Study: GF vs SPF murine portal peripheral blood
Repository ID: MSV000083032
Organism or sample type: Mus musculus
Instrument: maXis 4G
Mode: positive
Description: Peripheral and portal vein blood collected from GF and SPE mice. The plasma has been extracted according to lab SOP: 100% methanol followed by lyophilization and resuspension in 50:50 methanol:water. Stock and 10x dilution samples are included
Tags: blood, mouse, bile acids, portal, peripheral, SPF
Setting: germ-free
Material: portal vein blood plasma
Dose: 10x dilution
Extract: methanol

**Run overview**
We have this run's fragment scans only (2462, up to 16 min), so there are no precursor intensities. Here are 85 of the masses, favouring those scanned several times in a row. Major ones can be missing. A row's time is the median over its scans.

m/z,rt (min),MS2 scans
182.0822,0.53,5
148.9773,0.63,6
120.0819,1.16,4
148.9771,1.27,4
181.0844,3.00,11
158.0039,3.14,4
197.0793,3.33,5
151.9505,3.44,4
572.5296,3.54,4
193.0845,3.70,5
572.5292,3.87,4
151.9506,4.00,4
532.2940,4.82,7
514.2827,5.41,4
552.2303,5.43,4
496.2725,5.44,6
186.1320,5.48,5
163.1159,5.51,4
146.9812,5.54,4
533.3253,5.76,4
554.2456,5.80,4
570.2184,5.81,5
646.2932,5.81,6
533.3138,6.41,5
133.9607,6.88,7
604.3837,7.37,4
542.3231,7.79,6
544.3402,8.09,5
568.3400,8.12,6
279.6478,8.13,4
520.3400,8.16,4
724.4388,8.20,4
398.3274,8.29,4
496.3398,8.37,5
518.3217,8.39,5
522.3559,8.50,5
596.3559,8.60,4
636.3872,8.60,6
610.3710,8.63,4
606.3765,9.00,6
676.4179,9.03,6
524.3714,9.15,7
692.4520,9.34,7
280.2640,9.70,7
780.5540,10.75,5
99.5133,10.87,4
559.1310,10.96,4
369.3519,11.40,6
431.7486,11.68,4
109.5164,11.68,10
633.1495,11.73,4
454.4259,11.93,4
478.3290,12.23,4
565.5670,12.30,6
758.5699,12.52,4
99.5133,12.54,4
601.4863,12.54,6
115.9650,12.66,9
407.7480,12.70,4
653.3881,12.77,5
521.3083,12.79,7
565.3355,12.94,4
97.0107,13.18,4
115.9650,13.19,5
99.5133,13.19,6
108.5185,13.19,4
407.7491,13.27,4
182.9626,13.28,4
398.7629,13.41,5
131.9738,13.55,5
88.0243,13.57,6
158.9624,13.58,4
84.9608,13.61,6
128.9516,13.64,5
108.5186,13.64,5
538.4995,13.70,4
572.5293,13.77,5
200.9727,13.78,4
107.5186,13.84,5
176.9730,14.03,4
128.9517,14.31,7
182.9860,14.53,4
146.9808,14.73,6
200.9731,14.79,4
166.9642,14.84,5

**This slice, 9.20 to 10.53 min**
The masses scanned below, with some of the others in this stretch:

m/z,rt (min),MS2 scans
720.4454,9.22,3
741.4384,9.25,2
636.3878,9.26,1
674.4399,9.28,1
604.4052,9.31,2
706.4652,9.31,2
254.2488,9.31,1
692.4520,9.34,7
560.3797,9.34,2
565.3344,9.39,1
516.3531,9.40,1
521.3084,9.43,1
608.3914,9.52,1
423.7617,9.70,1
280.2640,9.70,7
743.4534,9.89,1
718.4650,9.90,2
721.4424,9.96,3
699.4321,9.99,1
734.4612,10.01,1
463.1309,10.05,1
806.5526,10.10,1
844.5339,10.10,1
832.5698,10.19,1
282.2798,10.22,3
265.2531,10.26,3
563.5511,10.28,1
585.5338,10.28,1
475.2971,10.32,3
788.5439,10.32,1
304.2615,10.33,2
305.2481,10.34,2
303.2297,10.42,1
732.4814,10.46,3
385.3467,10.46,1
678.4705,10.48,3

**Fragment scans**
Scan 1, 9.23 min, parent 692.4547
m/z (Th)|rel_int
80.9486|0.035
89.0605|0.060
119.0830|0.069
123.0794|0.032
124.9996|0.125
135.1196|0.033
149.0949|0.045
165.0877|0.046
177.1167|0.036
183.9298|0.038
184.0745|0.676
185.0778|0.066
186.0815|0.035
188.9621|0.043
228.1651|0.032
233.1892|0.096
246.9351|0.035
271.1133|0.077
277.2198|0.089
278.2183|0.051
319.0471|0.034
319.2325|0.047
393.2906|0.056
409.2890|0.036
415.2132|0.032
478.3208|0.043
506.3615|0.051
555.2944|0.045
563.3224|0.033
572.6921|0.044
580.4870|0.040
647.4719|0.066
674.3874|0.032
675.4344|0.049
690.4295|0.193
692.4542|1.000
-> Tentative composition C35H67NO10P+. This scan alone may not settle the call.
Fragment ions:
m/z 692.4542 C35H67NO10P+ precursor
m/z 506.3615 C26H53NO6P+
m/z 409.2890 C24H42O3P+
m/z 271.1133 C20H15O+
m/z 184.0745 C5H15NO4P+
m/z 124.9996 C2H6O4P+

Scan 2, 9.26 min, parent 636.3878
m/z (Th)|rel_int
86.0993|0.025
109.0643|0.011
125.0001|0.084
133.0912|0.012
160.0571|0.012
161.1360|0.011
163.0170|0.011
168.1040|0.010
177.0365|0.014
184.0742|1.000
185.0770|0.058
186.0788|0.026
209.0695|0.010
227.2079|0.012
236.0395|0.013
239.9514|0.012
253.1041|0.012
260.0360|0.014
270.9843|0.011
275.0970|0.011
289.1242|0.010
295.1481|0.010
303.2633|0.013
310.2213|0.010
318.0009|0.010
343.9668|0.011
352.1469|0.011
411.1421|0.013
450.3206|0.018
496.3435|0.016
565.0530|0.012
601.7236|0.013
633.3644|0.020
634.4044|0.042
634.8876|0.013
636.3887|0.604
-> Tentative composition C31H59NO10P+.
Fragment ions:
m/z 636.3887 C31H59NO10P+ precursor
m/z 184.0742 C5H15NO4P+
m/z 125.0001 C2H6O4P+

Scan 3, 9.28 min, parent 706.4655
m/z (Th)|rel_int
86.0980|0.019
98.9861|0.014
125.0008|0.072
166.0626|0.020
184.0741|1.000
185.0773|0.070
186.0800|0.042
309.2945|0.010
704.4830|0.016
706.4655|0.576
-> The ion is C36H69NO10P+. Likely class: Glycerophospholipids.
Fragment ions:
m/z 706.4655 C36H69NO10P+ precursor
m/z 184.0741 C5H15NO4P+
m/z 125.0008 C2H6O4P+

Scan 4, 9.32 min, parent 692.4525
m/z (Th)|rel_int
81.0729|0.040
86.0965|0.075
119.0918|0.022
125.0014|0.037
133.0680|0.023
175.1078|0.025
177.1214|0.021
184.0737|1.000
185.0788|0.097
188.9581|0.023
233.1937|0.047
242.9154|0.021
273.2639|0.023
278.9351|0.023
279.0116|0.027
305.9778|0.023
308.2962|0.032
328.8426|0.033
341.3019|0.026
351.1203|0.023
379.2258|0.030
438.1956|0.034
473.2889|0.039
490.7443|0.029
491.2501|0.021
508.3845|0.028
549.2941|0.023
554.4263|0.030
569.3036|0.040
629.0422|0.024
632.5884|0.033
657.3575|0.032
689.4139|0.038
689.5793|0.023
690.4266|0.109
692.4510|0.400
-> Tentative composition C35H67NO10P+.
Fragment ions:
m/z 692.4510 C35H67NO10P+ precursor
m/z 184.0737 C5H15NO4P+
m/z 86.0965 C5H12N+

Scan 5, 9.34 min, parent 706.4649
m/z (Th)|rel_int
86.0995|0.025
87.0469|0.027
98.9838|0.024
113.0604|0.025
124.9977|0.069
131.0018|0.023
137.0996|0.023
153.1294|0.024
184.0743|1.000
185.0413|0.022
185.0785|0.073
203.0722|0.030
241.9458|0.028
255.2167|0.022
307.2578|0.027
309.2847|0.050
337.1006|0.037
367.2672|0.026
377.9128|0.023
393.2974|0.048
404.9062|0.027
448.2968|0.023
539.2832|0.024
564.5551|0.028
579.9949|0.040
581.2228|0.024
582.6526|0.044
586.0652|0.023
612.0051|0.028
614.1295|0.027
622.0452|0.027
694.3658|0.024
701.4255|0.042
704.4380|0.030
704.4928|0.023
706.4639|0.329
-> Likely the lipid PC 28:2;O2 (C36H68NO10P, [M+H]+).
Fragment ions:
m/z 706.4639 C36H69NO10P+ precursor
m/z 184.0743 C5H15NO4P+

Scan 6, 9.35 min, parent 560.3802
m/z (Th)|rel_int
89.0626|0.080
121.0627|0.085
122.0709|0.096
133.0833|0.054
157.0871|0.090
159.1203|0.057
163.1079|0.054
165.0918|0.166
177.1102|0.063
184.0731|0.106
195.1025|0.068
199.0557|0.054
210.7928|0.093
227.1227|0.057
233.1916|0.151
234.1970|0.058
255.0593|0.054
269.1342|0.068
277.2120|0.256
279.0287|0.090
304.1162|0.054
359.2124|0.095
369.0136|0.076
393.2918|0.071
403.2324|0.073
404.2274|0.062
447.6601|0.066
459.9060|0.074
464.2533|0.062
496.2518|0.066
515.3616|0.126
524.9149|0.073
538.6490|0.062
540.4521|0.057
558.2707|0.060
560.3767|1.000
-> Precursor loses CH3NO to 515.3616. No formula scored well. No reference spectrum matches.

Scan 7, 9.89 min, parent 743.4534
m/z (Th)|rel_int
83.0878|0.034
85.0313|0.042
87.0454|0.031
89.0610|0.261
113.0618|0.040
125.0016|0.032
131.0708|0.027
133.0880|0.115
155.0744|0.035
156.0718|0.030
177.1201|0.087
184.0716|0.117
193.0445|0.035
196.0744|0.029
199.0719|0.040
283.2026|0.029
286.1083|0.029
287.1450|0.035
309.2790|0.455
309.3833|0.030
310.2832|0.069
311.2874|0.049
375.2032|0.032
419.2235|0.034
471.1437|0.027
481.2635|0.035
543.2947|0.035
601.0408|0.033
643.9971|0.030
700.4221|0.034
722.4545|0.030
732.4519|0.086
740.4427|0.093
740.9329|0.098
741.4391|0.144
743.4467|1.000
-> No formula scored well. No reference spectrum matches.

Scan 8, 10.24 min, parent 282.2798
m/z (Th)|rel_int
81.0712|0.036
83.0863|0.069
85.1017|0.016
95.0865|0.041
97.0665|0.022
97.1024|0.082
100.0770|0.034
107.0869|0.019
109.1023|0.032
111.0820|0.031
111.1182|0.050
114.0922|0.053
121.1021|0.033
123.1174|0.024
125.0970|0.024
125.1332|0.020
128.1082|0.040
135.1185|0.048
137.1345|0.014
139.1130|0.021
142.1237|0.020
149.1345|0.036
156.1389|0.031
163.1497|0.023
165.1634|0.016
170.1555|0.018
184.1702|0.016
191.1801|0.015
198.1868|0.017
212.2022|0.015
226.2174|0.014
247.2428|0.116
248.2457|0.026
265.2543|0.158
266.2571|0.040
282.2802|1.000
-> The ion is C18H36NO+. Likely class: Fatty Acyls.
Fragment ions:
m/z 282.2802 C18H36NO+ precursor
m/z 265.2543 C18H33O+ loss of NH3
m/z 247.2428 C18H31+ loss of H2O + NH3
m/z 226.2174 C14H28NO+ loss of C4H8
m/z 212.2022 C13H26NO+ loss of C5H10
m/z 198.1868 C12H24NO+ loss of C6H12
m/z 184.1702 C11H22NO+ loss of C7H14
m/z 170.1555 C10H20NO+
m/z 156.1389 C9H18NO+
m/z 142.1237 C8H16NO+
m/z 139.1130 C9H15O+
m/z 135.1185 C10H15+
m/z 128.1082 C7H14NO+
m/z 125.1332 C9H17+
m/z 125.0970 C8H13O+
m/z 123.1174 C9H15+
m/z 121.1021 C9H13+
m/z 114.0922 C6H12NO+
m/z 111.1182 C8H15+
m/z 111.0820 C7H11O+
m/z 109.1023 C8H13+
m/z 107.0869 C8H11+
m/z 100.0770 C5H10NO+
m/z 97.1024 C7H13+
m/z 95.0865 C7H11+
m/z 85.1017 C6H13+
m/z 83.0863 C6H11+
m/z 81.0712 C6H9+

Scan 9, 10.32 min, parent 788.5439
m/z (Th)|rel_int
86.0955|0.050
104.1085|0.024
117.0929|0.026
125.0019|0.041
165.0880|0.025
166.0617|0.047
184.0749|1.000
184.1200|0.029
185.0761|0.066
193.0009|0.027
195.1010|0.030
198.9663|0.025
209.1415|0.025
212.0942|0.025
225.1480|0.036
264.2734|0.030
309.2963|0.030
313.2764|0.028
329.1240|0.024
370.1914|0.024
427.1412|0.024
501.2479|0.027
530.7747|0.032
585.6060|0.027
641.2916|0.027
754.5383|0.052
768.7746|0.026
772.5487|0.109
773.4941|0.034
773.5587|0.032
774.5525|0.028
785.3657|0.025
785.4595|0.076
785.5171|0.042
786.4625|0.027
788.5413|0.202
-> Tentative composition C42H79NO10P+. The call may need more than this one scan.
Fragment ions:
m/z 788.5413 C42H79NO10P+ precursor
m/z 184.0749 C5H15NO4P+

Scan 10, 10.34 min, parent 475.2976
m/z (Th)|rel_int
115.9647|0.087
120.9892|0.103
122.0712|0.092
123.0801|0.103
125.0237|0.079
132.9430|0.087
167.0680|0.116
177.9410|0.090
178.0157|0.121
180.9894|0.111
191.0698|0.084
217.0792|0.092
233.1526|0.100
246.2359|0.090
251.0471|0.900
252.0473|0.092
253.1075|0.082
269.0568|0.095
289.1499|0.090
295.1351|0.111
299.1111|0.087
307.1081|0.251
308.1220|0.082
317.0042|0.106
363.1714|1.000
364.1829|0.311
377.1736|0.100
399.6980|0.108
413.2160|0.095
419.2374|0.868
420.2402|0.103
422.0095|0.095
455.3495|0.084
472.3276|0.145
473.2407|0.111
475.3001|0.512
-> Tentative composition C28H44O4P+. Likely class: Organic phosphoric acids and derivatives.
Chance of each structure for C28H43O4P [M+H]+:
21% CC(C)(C)CC(C)(C)c1ccc(OP(=O)(O)Oc2ccc(C(C)(C)CC(C)(C)C)cc2)cc1
11% bis(4-tert-butylphenyl) 2-ethylhexyl phosphate, CCCCC(CC)COP(=O)(Oc1ccc(C(C)(C)C)cc1)Oc1ccc(C(C)(C)C)cc1
7% bis(2,4-ditert-butylphenyl) hydrogen phosphate, CC(C)(C)c1ccc(OP(=O)(O)Oc2ccc(C(C)(C)C)cc2C(C)(C)C)c(C(C)(C)C)c1
5% bis(4-octylphenyl) hydrogen phosphate, CCCCCCCCc1ccc(OP(=O)(O)Oc2ccc(CCCCCCCC)cc2)cc1
56% other
Fragment ions:
m/z 475.3001 C28H44O4P+ precursor
m/z 419.2374 C24H36O4P+ loss of C4H8
m/z 364.1829 C20H29O4P+•
m/z 363.1714 C20H28O4P+
m/z 251.0471 C12H12O4P+
m/z 123.0801 C8H11O+

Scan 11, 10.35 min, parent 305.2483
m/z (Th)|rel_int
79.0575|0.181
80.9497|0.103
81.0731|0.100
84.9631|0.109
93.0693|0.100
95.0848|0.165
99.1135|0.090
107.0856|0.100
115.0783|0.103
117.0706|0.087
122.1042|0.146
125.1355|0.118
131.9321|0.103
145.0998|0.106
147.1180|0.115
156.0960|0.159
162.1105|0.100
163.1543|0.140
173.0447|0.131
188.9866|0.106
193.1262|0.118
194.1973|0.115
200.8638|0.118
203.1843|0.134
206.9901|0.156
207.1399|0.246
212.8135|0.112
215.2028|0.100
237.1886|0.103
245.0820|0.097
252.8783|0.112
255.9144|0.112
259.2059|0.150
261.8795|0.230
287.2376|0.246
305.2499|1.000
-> The ion is C20H33O2+. Much of the strong signal is not assigned to this ion.

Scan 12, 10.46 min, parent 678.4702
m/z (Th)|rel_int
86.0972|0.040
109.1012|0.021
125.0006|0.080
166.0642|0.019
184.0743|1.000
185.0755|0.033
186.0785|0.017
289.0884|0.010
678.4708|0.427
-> The ion is C35H69NO9P+. Likely class: Glycerophospholipids.
Fragment ions:
m/z 678.4708 C35H69NO9P+ precursor
m/z 184.0743 C5H15NO4P+
m/z 125.0006 C2H6O4P+
m/z 86.0972 C5H12N+

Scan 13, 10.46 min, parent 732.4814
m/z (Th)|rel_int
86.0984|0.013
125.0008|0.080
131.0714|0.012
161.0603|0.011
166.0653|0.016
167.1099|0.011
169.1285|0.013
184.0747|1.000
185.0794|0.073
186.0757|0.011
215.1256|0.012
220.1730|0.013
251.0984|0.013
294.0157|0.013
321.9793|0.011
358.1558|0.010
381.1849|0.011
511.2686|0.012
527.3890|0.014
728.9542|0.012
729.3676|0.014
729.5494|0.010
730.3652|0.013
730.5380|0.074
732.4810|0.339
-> Likely the lipid PS 32:2 (C38H70NO10P, [M+H]+). This scan alone may not settle the call.
Fragment ions:
m/z 732.4810 C38H71NO10P+ precursor
m/z 184.0747 C5H15NO4P+
m/z 125.0008 C2H6O4P+

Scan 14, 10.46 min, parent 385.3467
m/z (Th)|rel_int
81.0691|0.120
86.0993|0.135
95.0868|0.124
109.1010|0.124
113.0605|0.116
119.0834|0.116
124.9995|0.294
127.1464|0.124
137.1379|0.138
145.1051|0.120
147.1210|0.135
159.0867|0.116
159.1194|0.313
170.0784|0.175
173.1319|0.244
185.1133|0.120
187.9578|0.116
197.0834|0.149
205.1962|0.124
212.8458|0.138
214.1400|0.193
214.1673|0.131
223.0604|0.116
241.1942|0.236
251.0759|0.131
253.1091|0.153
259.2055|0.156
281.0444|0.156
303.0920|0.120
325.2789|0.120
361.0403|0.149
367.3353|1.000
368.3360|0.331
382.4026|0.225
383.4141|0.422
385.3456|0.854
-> The ion is C27H45O+. Much of the strong signal is not assigned to this ion.

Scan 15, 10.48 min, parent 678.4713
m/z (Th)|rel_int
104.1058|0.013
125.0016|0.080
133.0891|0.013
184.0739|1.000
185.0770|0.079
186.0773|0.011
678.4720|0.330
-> Likely the lipid PC 27:1;O (C35H68NO9P, [M+H]+).
Fragment ions:
m/z 678.4720 C35H69NO9P+ precursor
m/z 184.0739 C5H15NO4P+

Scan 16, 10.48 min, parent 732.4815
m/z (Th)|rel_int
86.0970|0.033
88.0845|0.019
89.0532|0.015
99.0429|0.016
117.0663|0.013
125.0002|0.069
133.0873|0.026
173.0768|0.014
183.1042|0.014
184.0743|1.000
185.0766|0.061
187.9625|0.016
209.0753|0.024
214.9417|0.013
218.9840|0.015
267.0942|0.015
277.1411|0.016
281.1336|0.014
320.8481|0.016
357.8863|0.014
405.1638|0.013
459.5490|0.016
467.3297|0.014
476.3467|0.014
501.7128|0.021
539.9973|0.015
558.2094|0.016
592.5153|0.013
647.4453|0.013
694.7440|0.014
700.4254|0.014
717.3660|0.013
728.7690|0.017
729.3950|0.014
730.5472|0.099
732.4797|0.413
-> C38H71NO10P+; most likely C38H70NO10P as [M+H]+. No structure assigned. Likely class: Glycerophospholipids.
Fragment ions:
m/z 732.4797 C38H71NO10P+ precursor
m/z 184.0743 C5H15NO4P+
m/z 125.0002 C2H6O4P+

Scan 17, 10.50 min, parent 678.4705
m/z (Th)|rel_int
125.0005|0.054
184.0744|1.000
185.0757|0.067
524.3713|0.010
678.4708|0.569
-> C35H69NO9P+; most likely C35H68NO9P as [M+H]+. No structure assigned. Likely class: Glycerophospholipids.
Fragment ions:
m/z 678.4708 C35H69NO9P+ precursor
m/z 184.0744 C5H15NO4P+
m/z 125.0005 C2H6O4P+

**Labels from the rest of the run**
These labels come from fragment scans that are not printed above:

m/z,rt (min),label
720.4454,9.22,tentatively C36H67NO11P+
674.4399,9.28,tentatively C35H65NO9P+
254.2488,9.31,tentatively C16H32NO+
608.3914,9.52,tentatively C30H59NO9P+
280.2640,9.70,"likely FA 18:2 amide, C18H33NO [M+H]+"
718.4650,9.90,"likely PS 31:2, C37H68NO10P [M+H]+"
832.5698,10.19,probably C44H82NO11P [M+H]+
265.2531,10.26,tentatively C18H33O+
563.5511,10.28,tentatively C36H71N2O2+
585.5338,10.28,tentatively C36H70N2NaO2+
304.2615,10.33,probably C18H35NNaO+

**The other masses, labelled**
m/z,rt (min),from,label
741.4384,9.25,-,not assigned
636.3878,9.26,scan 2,tentatively C31H59NO10P+
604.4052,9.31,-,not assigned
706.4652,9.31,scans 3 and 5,"likely PC 28:2;O2, C36H68NO10P [M+H]+"
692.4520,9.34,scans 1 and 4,tentatively C35H67NO10P+
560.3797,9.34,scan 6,not assigned
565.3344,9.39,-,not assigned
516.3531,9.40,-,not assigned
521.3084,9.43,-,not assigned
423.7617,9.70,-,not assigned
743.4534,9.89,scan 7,not assigned
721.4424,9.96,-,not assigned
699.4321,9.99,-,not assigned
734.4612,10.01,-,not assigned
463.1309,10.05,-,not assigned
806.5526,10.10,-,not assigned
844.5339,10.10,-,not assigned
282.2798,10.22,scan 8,C18H36NO+
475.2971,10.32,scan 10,tentatively C28H44O4P+
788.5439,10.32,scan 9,tentatively C42H79NO10P+
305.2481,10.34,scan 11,probably C20H33O2+ (the spectrum may be mixed)
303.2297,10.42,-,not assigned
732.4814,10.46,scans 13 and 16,"likely PS 32:2, C38H70NO10P [M+H]+"
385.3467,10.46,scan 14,probably C27H45O+ (the spectrum may be mixed)
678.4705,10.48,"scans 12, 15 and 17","likely PC 27:1;O, C35H68NO9P [M+H]+"